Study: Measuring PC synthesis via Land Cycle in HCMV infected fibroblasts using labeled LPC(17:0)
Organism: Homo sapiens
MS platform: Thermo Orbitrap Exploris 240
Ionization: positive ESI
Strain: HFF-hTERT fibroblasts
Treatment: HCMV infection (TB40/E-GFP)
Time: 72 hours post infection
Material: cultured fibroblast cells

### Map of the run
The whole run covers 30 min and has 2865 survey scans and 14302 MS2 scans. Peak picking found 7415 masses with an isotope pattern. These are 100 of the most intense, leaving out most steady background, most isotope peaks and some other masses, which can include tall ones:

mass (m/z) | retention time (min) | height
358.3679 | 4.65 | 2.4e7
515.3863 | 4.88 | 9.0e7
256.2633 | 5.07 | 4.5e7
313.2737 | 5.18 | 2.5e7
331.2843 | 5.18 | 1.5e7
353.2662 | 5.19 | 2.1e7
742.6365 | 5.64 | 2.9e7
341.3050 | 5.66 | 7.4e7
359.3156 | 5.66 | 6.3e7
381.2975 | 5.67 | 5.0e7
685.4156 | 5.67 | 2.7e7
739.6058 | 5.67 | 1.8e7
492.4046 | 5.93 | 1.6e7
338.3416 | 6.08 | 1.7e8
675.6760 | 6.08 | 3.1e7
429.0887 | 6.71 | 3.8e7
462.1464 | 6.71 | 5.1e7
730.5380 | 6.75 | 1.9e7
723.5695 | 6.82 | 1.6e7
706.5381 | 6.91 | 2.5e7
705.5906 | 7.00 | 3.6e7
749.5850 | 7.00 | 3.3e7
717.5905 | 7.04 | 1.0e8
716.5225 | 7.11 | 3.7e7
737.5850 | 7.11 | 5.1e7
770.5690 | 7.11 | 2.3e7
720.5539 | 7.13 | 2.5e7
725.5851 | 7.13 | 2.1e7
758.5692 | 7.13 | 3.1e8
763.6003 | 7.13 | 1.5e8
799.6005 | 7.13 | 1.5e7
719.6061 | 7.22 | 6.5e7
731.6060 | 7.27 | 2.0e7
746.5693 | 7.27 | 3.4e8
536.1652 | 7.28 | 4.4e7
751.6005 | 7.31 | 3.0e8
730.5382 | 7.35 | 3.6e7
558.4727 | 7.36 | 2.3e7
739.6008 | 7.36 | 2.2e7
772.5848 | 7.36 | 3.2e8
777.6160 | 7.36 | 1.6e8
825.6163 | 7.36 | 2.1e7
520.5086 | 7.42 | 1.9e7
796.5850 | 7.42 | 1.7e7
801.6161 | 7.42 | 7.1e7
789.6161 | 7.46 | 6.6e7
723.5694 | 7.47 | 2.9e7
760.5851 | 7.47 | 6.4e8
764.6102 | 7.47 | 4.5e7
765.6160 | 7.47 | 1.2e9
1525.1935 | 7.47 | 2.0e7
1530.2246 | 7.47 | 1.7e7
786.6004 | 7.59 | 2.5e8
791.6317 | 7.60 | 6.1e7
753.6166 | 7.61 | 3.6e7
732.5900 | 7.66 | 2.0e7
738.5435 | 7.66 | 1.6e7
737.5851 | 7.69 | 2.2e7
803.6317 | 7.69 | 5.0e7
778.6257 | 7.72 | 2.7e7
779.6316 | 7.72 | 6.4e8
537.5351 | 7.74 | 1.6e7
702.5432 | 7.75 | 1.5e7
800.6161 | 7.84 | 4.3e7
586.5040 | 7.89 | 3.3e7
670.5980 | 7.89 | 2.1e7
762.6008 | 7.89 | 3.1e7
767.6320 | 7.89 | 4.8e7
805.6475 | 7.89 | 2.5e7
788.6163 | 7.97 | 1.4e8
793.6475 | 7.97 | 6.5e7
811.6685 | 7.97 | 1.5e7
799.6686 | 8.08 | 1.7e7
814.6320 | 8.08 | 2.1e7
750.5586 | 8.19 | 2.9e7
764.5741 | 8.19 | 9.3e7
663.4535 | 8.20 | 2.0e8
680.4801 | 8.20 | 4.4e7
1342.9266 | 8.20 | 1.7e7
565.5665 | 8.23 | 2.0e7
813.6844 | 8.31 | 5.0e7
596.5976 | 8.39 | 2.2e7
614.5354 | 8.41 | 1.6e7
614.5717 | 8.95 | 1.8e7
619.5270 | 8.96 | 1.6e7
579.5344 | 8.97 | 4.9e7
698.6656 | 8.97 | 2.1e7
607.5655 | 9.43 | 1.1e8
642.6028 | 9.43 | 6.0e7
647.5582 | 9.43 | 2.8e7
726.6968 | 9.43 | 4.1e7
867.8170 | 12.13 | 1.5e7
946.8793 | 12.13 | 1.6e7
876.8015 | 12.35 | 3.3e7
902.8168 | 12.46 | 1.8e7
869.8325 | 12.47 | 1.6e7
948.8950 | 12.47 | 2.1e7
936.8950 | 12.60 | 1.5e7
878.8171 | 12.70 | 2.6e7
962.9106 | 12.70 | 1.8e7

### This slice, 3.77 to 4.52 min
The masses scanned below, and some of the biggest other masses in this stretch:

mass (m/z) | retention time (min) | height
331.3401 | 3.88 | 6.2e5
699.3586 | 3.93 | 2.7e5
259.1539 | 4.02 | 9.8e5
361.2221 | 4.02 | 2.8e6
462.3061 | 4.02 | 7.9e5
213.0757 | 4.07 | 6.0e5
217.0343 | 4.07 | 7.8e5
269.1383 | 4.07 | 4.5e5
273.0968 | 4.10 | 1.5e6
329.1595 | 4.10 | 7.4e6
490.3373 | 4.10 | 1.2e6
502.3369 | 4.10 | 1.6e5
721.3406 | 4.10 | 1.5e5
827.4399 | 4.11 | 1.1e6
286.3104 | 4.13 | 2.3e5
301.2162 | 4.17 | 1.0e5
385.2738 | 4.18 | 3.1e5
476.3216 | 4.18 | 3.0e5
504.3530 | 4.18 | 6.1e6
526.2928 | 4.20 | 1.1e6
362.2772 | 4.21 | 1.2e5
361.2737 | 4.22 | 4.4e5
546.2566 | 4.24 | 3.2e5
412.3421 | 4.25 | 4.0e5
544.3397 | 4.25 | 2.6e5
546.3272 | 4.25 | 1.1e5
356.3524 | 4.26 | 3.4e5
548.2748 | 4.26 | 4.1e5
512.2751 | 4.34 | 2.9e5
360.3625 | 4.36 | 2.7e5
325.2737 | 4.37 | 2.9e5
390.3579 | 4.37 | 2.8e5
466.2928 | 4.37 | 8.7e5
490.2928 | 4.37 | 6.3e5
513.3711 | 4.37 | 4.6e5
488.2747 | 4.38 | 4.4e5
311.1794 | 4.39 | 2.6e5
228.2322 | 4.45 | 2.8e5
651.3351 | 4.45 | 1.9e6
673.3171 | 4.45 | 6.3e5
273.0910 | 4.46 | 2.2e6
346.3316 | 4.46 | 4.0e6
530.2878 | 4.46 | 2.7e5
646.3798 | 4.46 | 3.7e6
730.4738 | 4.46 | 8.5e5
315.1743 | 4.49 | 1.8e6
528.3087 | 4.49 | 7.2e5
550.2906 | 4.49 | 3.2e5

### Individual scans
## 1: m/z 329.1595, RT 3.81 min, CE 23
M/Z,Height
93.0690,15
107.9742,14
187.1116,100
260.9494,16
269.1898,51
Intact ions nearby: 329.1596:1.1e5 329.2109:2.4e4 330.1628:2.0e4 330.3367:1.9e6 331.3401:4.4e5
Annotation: Ion formula probably C16H25O7+.
Candidates for C16H24O7 [M+H]+, with the chance of each: O=C(O)CCCCCCC(=O)C1C(O)CC(=O)C1CCC(=O)O: 10%; none of these: 90%

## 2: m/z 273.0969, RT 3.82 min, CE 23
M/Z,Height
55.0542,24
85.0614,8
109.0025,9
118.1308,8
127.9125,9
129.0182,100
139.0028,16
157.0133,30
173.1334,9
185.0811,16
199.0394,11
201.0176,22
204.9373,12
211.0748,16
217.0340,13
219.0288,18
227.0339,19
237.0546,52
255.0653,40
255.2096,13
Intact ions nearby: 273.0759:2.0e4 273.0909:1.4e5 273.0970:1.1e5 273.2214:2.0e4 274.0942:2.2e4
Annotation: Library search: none. No formula scored well. The spectrum may be mixed.

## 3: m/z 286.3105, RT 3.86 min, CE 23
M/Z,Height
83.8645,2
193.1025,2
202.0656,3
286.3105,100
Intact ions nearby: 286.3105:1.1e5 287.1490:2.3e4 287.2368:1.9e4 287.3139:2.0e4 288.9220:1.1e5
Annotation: Ion formula probably C18H40NO+.

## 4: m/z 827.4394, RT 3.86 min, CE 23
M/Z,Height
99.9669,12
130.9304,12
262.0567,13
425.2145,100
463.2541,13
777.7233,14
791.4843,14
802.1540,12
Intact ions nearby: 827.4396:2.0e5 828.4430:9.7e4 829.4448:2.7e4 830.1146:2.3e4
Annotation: Ion formula probably C40H68NaO16+.

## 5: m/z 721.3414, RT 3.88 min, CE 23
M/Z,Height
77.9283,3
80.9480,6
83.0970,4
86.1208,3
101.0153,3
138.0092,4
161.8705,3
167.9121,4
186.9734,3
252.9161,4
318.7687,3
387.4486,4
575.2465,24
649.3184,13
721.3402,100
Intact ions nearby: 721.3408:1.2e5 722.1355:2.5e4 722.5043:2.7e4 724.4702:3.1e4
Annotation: Ion formula probably C35H54NaO14+. This scan alone may not settle the call.

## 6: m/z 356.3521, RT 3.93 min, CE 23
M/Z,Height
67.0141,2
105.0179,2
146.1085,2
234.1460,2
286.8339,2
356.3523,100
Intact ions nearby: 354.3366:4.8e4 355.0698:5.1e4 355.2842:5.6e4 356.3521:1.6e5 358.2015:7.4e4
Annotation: Ion formula probably C22H46NO2+.

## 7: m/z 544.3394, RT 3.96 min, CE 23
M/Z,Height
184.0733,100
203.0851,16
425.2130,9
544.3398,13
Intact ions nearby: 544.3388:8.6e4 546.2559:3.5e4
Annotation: Ion formula probably C28H51NO7P+. Likely class: Glycerophospholipids.

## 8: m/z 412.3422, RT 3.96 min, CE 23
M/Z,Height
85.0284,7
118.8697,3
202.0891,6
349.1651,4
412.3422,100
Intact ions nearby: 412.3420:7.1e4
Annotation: Ion formula probably C24H46NO4+.

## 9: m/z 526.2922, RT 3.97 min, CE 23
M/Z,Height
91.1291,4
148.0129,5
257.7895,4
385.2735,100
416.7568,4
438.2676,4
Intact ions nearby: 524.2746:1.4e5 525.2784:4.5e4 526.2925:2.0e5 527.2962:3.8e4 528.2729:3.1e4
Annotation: LPE 22:6, C27H44NO7P, [M+H]+; lysophosphatidylethanolamine by its class-specific fragments.

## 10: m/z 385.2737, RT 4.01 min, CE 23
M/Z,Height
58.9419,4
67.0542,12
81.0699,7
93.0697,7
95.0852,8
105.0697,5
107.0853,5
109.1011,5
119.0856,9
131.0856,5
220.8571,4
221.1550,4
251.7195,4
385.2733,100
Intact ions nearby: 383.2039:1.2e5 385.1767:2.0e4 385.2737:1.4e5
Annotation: Appears at about the same time as scan 9, which has this ion among its fragments, so it may be a piece broken off in the ion source. Without that clue: Ion formula C25H37O3+; adduct and structure open.

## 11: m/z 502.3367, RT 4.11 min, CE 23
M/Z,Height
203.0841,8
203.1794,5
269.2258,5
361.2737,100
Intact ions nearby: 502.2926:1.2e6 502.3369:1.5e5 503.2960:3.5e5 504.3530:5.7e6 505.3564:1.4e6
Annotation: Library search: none. Tentative formulas, best first: C26H48NO8+, score 0.40. The spectrum may be mixed.

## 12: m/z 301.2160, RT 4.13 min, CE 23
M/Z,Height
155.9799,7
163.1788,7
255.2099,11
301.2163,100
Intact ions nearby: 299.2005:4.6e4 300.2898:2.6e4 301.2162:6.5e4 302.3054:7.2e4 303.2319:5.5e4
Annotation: Ion formula C20H29O2+; adduct and structure open.

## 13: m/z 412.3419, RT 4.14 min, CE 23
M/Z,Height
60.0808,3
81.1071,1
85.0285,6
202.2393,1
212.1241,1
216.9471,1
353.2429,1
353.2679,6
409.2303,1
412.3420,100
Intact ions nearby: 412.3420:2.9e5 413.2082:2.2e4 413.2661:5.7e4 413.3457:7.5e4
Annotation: Level 3: CAR 17:1 | C24H45NO4 | [M+H]+.

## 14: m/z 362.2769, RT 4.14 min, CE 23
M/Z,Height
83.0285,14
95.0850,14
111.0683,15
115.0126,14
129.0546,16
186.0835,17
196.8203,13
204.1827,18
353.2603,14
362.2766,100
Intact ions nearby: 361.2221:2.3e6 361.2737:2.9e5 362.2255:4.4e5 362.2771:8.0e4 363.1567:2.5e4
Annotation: Ion formula C23H37O3+; adduct and structure open. What was isolated is the M+1 isotope of that ion. The spectrum may be mixed.

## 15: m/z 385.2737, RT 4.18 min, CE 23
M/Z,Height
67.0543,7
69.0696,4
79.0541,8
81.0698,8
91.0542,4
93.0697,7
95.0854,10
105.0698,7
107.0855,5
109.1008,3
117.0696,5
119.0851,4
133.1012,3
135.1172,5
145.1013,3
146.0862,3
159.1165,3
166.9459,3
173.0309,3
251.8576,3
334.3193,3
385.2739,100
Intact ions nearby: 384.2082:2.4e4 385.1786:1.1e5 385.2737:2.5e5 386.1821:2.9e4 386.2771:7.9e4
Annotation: This mass peaks at the same time as that of scan 9, whose fragments include this mass, so it may be a piece formed before the scan. Going by this scan only: Ion formula C25H37O3+; adduct and structure open.

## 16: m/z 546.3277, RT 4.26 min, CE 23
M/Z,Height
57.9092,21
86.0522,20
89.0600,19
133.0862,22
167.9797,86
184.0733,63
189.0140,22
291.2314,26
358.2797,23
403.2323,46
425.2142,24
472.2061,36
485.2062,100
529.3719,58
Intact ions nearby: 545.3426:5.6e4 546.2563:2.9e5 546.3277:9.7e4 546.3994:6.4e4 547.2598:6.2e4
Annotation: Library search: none. No formula scored well. The spectrum may be mixed.

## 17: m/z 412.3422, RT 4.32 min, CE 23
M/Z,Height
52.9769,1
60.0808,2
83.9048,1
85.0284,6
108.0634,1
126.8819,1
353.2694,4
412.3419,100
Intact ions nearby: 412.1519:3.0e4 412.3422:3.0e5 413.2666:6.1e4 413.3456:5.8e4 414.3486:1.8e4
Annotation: Level 3: CAR 17:1 | C24H45NO4 | [M+H]+. Double-bond position and branching are not determined.

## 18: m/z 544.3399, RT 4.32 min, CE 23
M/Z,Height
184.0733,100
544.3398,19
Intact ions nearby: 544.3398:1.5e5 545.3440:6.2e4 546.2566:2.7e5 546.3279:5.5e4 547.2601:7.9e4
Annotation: lysophosphatidylcholine; LPC 20:4; C28H50NO7P; [M+H]+.

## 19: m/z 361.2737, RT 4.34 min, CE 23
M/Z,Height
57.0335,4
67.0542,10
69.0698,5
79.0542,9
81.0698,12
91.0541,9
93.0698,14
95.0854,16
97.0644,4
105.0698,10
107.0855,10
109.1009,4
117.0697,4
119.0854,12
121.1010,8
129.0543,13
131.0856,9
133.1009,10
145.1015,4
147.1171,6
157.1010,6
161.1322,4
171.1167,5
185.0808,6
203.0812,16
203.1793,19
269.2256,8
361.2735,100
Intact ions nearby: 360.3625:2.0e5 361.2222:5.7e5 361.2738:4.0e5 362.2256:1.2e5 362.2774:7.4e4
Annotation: Ion formula C23H37O3+; adduct and structure open.

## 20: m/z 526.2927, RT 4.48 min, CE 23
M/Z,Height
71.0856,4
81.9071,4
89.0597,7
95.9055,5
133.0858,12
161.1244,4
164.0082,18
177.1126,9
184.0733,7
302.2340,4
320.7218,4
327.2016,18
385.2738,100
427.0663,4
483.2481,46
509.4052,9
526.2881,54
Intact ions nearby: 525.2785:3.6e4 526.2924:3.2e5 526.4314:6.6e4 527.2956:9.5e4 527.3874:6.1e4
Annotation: Ion formula probably C25H46NNaO7P+. Likely class: Glycerophospholipids.

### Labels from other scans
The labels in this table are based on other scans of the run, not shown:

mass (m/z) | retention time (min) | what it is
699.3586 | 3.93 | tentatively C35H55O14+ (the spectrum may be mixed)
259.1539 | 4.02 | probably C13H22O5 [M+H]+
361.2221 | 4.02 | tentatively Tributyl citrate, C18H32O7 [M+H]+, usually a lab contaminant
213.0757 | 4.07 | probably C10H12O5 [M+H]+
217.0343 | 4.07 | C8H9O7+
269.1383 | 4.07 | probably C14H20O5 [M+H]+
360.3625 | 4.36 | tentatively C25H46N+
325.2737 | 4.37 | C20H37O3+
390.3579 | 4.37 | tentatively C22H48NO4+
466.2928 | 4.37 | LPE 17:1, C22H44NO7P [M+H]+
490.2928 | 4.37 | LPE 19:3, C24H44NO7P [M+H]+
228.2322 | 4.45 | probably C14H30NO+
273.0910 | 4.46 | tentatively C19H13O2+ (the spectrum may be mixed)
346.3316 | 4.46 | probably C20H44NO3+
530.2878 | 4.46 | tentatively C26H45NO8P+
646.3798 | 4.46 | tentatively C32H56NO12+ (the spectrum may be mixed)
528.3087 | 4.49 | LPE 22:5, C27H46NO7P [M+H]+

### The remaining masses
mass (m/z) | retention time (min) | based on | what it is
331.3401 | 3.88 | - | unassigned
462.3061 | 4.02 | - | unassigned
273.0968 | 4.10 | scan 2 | unassigned
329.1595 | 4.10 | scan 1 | tentatively C16H25O7+
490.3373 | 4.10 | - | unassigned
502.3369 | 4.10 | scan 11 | unassigned
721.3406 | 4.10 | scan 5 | tentatively C35H54NaO14+
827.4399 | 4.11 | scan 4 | tentatively C40H68NaO16+
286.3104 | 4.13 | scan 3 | tentatively C18H40NO+
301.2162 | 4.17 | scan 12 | probably C20H29O2+
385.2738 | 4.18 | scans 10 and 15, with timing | C25H37O3+, probably an in-source fragment of the molecule that gives 526.2928 (LPE 22:6)
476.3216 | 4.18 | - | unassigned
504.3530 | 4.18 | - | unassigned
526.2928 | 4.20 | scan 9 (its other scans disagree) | LPE 22:6, C27H44NO7P [M+H]+
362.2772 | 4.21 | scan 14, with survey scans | probably an isotope peak of 361.2737
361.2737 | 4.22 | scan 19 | C23H37O3+
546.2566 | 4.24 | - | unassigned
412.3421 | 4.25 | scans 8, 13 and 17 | CAR 17:1, C24H45NO4 [M+H]+
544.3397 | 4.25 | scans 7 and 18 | LPC 20:4, C28H50NO7P [M+H]+
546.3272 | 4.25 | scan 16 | unassigned
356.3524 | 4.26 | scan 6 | tentatively C22H46NO2+
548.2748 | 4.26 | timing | probably [M+Na]+ of the molecule that gives 526.2928 (LPE 22:6)
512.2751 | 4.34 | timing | probably [M+Na]+ of the molecule that gives 490.2928 (LPE 19:3)
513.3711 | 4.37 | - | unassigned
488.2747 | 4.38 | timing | probably [M+Na]+ of the molecule that gives 466.2928 (LPE 17:1)
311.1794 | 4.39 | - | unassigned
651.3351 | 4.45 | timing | probably [M+Na]+ of the molecule that gives 646.3798 (tentatively C32H52O12)
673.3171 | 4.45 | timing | probably [M+2Na-H]+ of the molecule that gives 646.3798 (tentatively C32H52O12)
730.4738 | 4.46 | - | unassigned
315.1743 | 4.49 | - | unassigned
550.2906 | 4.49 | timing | probably [M+Na]+ of the molecule that gives 528.3087 (LPE 22:5)

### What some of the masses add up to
- At 4.20 min, 3 masses probably come from one molecule, LPE 22:6 (C27H44NO7P): 526.2928 [M+H]+, 548.2748 [M+Na]+ and 385.2738 fragment.
- At 4.37 min, 2 masses probably come from one molecule, LPE 17:1 (C22H44NO7P): 466.2928 [M+H]+ and 488.2747 [M+Na]+.
- At 4.37 min, 2 masses probably come from one molecule, LPE 19:3 (C24H44NO7P): 490.2928 [M+H]+ and 512.2751 [M+Na]+.
- At 4.46 min, 3 masses probably come from one molecule, C32H52O12: 646.3798 [M+NH4]+, 651.3351 [M+Na]+ and 673.3171 [M+2Na-H]+.
- At 4.49 min, 2 masses probably come from one molecule, LPE 22:5 (C27H46NO7P): 528.3087 [M+H]+ and 550.2906 [M+Na]+.